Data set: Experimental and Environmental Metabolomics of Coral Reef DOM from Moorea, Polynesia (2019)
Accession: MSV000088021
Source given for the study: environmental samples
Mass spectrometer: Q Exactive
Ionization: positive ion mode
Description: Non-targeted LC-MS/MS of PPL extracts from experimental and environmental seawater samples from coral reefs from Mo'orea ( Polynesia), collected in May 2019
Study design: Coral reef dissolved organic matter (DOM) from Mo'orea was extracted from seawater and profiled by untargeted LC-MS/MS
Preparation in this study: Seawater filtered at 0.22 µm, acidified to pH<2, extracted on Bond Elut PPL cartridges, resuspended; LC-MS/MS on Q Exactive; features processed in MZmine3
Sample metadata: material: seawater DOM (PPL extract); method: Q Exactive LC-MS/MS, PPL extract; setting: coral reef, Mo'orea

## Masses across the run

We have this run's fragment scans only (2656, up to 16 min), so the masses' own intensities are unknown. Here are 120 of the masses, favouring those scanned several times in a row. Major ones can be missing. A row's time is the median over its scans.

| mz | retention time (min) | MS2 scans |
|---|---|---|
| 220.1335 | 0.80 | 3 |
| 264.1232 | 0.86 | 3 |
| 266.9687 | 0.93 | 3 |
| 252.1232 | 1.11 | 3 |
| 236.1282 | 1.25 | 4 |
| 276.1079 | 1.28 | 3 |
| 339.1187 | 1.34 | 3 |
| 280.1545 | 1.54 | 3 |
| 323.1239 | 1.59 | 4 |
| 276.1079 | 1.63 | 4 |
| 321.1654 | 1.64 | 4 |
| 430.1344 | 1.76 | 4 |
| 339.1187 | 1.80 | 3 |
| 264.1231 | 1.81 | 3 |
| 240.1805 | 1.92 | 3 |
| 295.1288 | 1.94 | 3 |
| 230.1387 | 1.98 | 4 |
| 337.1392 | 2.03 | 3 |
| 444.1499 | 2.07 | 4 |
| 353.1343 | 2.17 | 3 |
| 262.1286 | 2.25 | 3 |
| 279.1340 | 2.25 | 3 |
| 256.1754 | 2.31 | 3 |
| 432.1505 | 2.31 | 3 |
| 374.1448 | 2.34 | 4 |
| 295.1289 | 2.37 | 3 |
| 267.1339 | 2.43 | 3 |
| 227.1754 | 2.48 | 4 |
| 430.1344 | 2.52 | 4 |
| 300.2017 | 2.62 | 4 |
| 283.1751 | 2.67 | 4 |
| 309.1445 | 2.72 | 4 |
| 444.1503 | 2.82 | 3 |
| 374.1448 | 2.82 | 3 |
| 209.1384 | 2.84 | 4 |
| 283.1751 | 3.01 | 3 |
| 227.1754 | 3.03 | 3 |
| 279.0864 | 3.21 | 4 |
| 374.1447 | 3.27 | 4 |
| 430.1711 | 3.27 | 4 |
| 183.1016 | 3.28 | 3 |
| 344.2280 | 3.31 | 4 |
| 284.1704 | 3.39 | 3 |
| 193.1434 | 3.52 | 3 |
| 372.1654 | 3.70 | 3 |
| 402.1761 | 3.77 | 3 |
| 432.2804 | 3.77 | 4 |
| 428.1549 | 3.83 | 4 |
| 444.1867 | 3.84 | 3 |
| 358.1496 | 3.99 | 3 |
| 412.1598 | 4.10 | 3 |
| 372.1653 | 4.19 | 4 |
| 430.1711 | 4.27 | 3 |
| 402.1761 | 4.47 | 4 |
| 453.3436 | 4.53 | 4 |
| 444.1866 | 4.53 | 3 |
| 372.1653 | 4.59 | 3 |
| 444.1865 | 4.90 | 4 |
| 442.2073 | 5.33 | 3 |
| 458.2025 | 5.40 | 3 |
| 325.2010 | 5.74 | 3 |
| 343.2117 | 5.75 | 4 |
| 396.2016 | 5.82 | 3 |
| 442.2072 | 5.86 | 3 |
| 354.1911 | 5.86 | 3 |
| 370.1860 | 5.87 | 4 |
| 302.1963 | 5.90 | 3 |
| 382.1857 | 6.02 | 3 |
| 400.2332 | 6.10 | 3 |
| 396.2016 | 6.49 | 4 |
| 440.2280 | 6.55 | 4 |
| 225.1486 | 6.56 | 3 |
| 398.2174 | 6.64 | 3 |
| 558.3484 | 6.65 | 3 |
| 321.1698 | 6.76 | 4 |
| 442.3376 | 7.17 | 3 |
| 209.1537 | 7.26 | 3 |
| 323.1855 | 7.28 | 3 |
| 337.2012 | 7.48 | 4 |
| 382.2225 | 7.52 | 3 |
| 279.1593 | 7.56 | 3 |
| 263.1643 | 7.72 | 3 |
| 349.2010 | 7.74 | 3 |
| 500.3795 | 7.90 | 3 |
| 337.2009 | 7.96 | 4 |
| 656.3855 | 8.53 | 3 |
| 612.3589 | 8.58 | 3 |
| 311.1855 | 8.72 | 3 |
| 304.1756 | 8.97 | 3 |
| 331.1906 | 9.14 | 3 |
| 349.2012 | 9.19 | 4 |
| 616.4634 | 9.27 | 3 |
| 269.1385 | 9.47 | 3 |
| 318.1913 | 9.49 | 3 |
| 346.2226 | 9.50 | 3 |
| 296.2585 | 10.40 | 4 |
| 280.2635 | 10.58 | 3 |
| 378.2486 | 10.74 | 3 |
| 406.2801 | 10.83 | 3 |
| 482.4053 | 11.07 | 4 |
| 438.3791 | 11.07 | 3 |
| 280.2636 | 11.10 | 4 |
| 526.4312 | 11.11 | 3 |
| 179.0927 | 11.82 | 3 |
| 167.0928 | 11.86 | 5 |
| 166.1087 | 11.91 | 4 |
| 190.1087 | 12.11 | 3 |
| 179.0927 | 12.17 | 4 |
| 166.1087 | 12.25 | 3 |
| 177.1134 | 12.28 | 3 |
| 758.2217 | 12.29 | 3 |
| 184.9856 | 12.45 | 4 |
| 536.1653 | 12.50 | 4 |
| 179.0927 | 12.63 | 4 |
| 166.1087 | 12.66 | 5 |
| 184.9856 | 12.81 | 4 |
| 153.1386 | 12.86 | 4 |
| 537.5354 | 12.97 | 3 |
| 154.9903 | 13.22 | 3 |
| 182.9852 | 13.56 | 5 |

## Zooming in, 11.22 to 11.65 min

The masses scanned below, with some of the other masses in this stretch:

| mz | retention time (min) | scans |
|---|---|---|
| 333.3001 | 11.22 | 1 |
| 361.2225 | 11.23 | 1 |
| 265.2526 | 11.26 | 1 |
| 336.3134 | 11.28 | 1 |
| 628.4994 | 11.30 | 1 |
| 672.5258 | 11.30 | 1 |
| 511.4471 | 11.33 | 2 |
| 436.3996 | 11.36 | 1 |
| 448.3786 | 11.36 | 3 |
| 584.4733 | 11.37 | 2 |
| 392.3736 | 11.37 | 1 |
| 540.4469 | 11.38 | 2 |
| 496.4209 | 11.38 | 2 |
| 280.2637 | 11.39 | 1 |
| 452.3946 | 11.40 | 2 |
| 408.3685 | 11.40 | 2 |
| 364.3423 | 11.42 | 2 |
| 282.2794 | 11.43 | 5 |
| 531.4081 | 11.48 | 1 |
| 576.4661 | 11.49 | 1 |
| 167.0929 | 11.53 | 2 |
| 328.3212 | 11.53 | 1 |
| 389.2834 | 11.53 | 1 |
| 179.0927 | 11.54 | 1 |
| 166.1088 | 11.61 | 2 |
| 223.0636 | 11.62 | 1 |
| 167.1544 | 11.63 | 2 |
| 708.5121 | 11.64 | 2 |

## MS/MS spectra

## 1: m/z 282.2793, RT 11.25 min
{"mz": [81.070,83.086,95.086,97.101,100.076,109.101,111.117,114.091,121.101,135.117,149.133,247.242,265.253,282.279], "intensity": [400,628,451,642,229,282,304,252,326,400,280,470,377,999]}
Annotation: Tentatively the lipid FA 18:1 amide (C18H35NO, [M+H]+).
Peak assignments: 81.070 C6H9+; 83.086 C6H11+ loss of C12H25NO; 95.086 C7H11+ loss of C11H25NO; 97.101 C7H13+ loss of C11H23NO; 100.076 C5H10NO+ loss of C13H26; 109.101 C8H13+ loss of C10H23NO; 111.117 C8H15+ loss of C10H21NO; 114.091 C6H12NO+ loss of C12H24; 121.101 C9H13+; 135.117 C10H15+; 149.133 C11H17+; 247.242 C18H31+ loss of H2O + NH3; 265.253 C18H33O+ loss of NH3; 282.279 precursor

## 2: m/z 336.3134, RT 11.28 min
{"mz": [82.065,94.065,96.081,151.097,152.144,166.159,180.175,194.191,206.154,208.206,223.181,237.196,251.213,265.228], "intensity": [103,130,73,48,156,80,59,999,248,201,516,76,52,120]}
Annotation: Fragments with one fitting formula: 96.081 C6H10N+, 94.065 C6H8N+, 82.065 C5H8N+. No confident formula. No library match.

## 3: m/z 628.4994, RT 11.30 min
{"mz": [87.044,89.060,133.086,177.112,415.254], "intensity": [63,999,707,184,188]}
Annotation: Tentatively CCCCCCCCCCCCCCOCCOCCOCCOCCOCCOCCOCCOCCOCCO or a related isomer (C32H66O10, [M+NH4]+). Class: Organooxygen compounds.
Peak assignments: 87.044 C4H7O2+; 89.060 C4H9O2+; 133.086 C6H13O3+; 177.112 C8H17O4+; 415.254 C18H39O10+

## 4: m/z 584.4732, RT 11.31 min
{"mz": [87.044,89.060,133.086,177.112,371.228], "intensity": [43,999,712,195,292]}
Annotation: Tentatively CCCCCCCCCCCCCCOCCOCCOCCOCCOCCOCCOCCOCCO or a related isomer (C30H62O9, [M+NH4]+). Class: Organooxygen compounds.
Peak assignments: 87.044 C4H7O2+; 89.060 C4H9O2+; 133.086 C6H13O3+; 177.112 C8H17O4+; 371.228 C16H35O9+

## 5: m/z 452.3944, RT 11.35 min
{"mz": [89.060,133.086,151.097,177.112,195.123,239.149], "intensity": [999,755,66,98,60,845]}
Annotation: Likely CCCCCCCCCCCCCCOCCOCCOCCOCCOCCO or a close isomer (C24H50O6, [M+NH4]+). Class: Organooxygen compounds.
Peak assignments: 151.097 C6H15O4+; 195.123 C8H19O5+; 239.149 C10H23O6+

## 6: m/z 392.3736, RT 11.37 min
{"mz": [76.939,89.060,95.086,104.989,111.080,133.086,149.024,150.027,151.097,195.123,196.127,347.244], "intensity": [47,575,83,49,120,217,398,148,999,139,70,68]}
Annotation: Tentatively 2-[2-(2-hexadecoxyethoxy)ethoxy]ethanol, CCCCCCCCCCCCCCCCOCCOCCOCCO or a related isomer (C22H46O4, [M+NH4]+).
Peak assignments: 95.086 C7H11+; 111.080 C7H11O+; 151.097 C6H15O4+

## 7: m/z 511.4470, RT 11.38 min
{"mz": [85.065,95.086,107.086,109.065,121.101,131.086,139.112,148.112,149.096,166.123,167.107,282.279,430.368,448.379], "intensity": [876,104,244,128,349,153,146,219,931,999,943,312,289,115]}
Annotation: Ion formula probably C30H59N2O4+.
Peak assignments: 85.065 C5H9O+; 95.086 C7H11+; 107.086 C8H11+; 109.065 C7H9O+; 121.101 C9H13+; 131.086 C10H11+; 139.112 C9H15O+; 148.112 C10H14N+; 149.096 C10H13O+; 166.123 C10H16NO+; 167.107 C10H15O2+; 282.279 C18H36NO+; 430.368 C28H48NO2+; 448.379 C28H50NO3+

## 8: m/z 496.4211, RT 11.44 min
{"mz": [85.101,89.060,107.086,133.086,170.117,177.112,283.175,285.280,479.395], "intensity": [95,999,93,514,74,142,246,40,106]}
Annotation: Likely formula C26H54O7 ([M+NH4]+, ion C26H58NO7+).
Peak assignments: 85.101 C6H13+; 107.086 C8H11+; 170.117 C9H16NO2+; 283.175 C12H27O7+; 479.395 C26H55O7+ loss of NH3

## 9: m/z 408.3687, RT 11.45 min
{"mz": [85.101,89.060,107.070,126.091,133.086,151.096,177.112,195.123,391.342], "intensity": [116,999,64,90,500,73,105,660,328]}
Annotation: Tentatively 2-[2-[2-(2-tetradecoxyethoxy)ethoxy]ethoxy]ethanol, CCCCCCCCCCCCCCOCCOCCOCCOCCO or a related isomer (C22H46O5, [M+NH4]+). Class: Organooxygen compounds.
Peak assignments: 85.101 C6H13+; 107.070 C4H11O3+; 151.096 C6H15O4+; 195.123 C8H19O5+; 391.342 C22H47O5+ loss of NH3

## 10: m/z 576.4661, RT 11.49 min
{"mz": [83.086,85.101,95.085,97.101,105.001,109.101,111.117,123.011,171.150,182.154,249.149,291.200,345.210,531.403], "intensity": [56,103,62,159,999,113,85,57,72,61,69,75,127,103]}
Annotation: Likely formula C32H62O5S ([M+NH4]+, ion C32H66NO5S+). Class: Carboxylic acids and derivatives.
Chance of each structure for C32H62O5S [M+NH4]+: CCCCCCCCCCCCCCOC(=O)CCS(=O)CCC(=O)OCCCCCCCCCCCC (in silico) (19%); something else (81%)
Peak assignments: 83.086 C6H11+; 85.101 C6H13+; 95.085 C7H11+; 97.101 C7H13+; 105.001 C3H5O2S+; 109.101 C8H13+; 111.117 C8H15+; 123.011 C3H7O3S+; 182.154 C11H20NO+; 249.149 C15H21O3+; 291.200 C15H31O3S+

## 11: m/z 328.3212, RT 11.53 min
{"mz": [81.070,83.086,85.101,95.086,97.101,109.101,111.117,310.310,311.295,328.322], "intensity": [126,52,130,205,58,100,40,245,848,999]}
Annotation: Likely NAE 18:0, CCCCCCCCCCCCCCCCCC(=O)NCCO or a close isomer (C20H41NO2, [M+H]+).
Peak assignments: 81.070 C6H9+; 83.086 C6H11+; 85.101 C6H13+; 95.086 C7H11+; 97.101 C7H13+; 109.101 C8H13+; 111.117 C8H15+; 310.310 C20H40NO+ loss of H2O; 311.295 C20H39O2+ loss of NH3; 328.322 precursor

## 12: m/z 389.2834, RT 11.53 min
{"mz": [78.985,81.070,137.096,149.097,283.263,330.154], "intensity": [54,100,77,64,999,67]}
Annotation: Fragments with one fitting formula: 137.096 C9H13O+, 81.070 C6H9+. Ranked ion formulas (unconfirmed): C20H41N2O3S+ 0.34. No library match.

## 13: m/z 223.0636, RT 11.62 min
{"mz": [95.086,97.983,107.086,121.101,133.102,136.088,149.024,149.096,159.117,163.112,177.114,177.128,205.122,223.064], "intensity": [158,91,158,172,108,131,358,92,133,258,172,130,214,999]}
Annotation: Fragments with one fitting formula: 107.086 C8H11+, 95.086 C7H11+. No confident formula. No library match.

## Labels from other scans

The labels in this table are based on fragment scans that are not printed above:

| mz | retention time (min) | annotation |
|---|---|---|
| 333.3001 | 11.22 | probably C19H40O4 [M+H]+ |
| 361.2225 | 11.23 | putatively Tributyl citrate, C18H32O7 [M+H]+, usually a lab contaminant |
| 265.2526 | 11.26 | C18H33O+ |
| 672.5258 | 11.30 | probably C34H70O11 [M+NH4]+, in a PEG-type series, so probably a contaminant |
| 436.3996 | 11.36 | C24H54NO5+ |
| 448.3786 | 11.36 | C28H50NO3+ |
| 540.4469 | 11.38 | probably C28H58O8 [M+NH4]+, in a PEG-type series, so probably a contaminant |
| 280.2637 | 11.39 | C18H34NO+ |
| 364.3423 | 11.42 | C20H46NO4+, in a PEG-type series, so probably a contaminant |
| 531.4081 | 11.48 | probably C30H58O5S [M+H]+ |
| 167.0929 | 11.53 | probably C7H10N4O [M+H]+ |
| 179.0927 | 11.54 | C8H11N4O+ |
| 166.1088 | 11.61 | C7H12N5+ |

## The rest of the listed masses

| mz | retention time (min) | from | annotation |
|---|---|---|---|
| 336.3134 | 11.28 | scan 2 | unlabelled |
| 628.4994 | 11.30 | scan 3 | tentatively CCCCCCCCCCCCCCOCCOCCOCCOCCOCCOCCOCCOCCOCCO or an isomer, C32H66O10 [M+NH4]+, usually a lab contaminant |
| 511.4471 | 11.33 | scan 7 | tentatively C30H59N2O4+ |
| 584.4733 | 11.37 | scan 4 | tentatively CCCCCCCCCCCCCCOCCOCCOCCOCCOCCOCCOCCOCCO or an isomer, C30H62O9 [M+NH4]+, usually a lab contaminant |
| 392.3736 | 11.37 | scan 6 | tentatively 2-[2-(2-hexadecoxyethoxy)ethoxy]ethanol or an isomer, C22H46O4 [M+NH4]+, usually a lab contaminant |
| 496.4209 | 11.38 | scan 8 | probably C26H54O7 [M+NH4]+, in a PEG-type series, so probably a contaminant |
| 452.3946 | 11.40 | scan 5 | likely CCCCCCCCCCCCCCOCCOCCOCCOCCOCCO or an isomer, C24H50O6 [M+NH4]+, usually a lab contaminant |
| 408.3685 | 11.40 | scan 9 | tentatively 2-[2-[2-(2-tetradecoxyethoxy)ethoxy]ethoxy]ethanol or an isomer, C22H46O5 [M+NH4]+, usually a lab contaminant |
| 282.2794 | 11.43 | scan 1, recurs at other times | tentatively FA 18:1 amide, C18H35NO [M+H]+, usually a lab contaminant (perhaps background, or a peak's tail) |
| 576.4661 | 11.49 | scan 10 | probably C32H62O5S [M+NH4]+ |
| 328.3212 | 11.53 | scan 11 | likely NAE 18:0 or an isomer, C20H41NO2 [M+H]+ |
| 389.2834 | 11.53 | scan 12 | unlabelled |
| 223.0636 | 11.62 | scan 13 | unlabelled |
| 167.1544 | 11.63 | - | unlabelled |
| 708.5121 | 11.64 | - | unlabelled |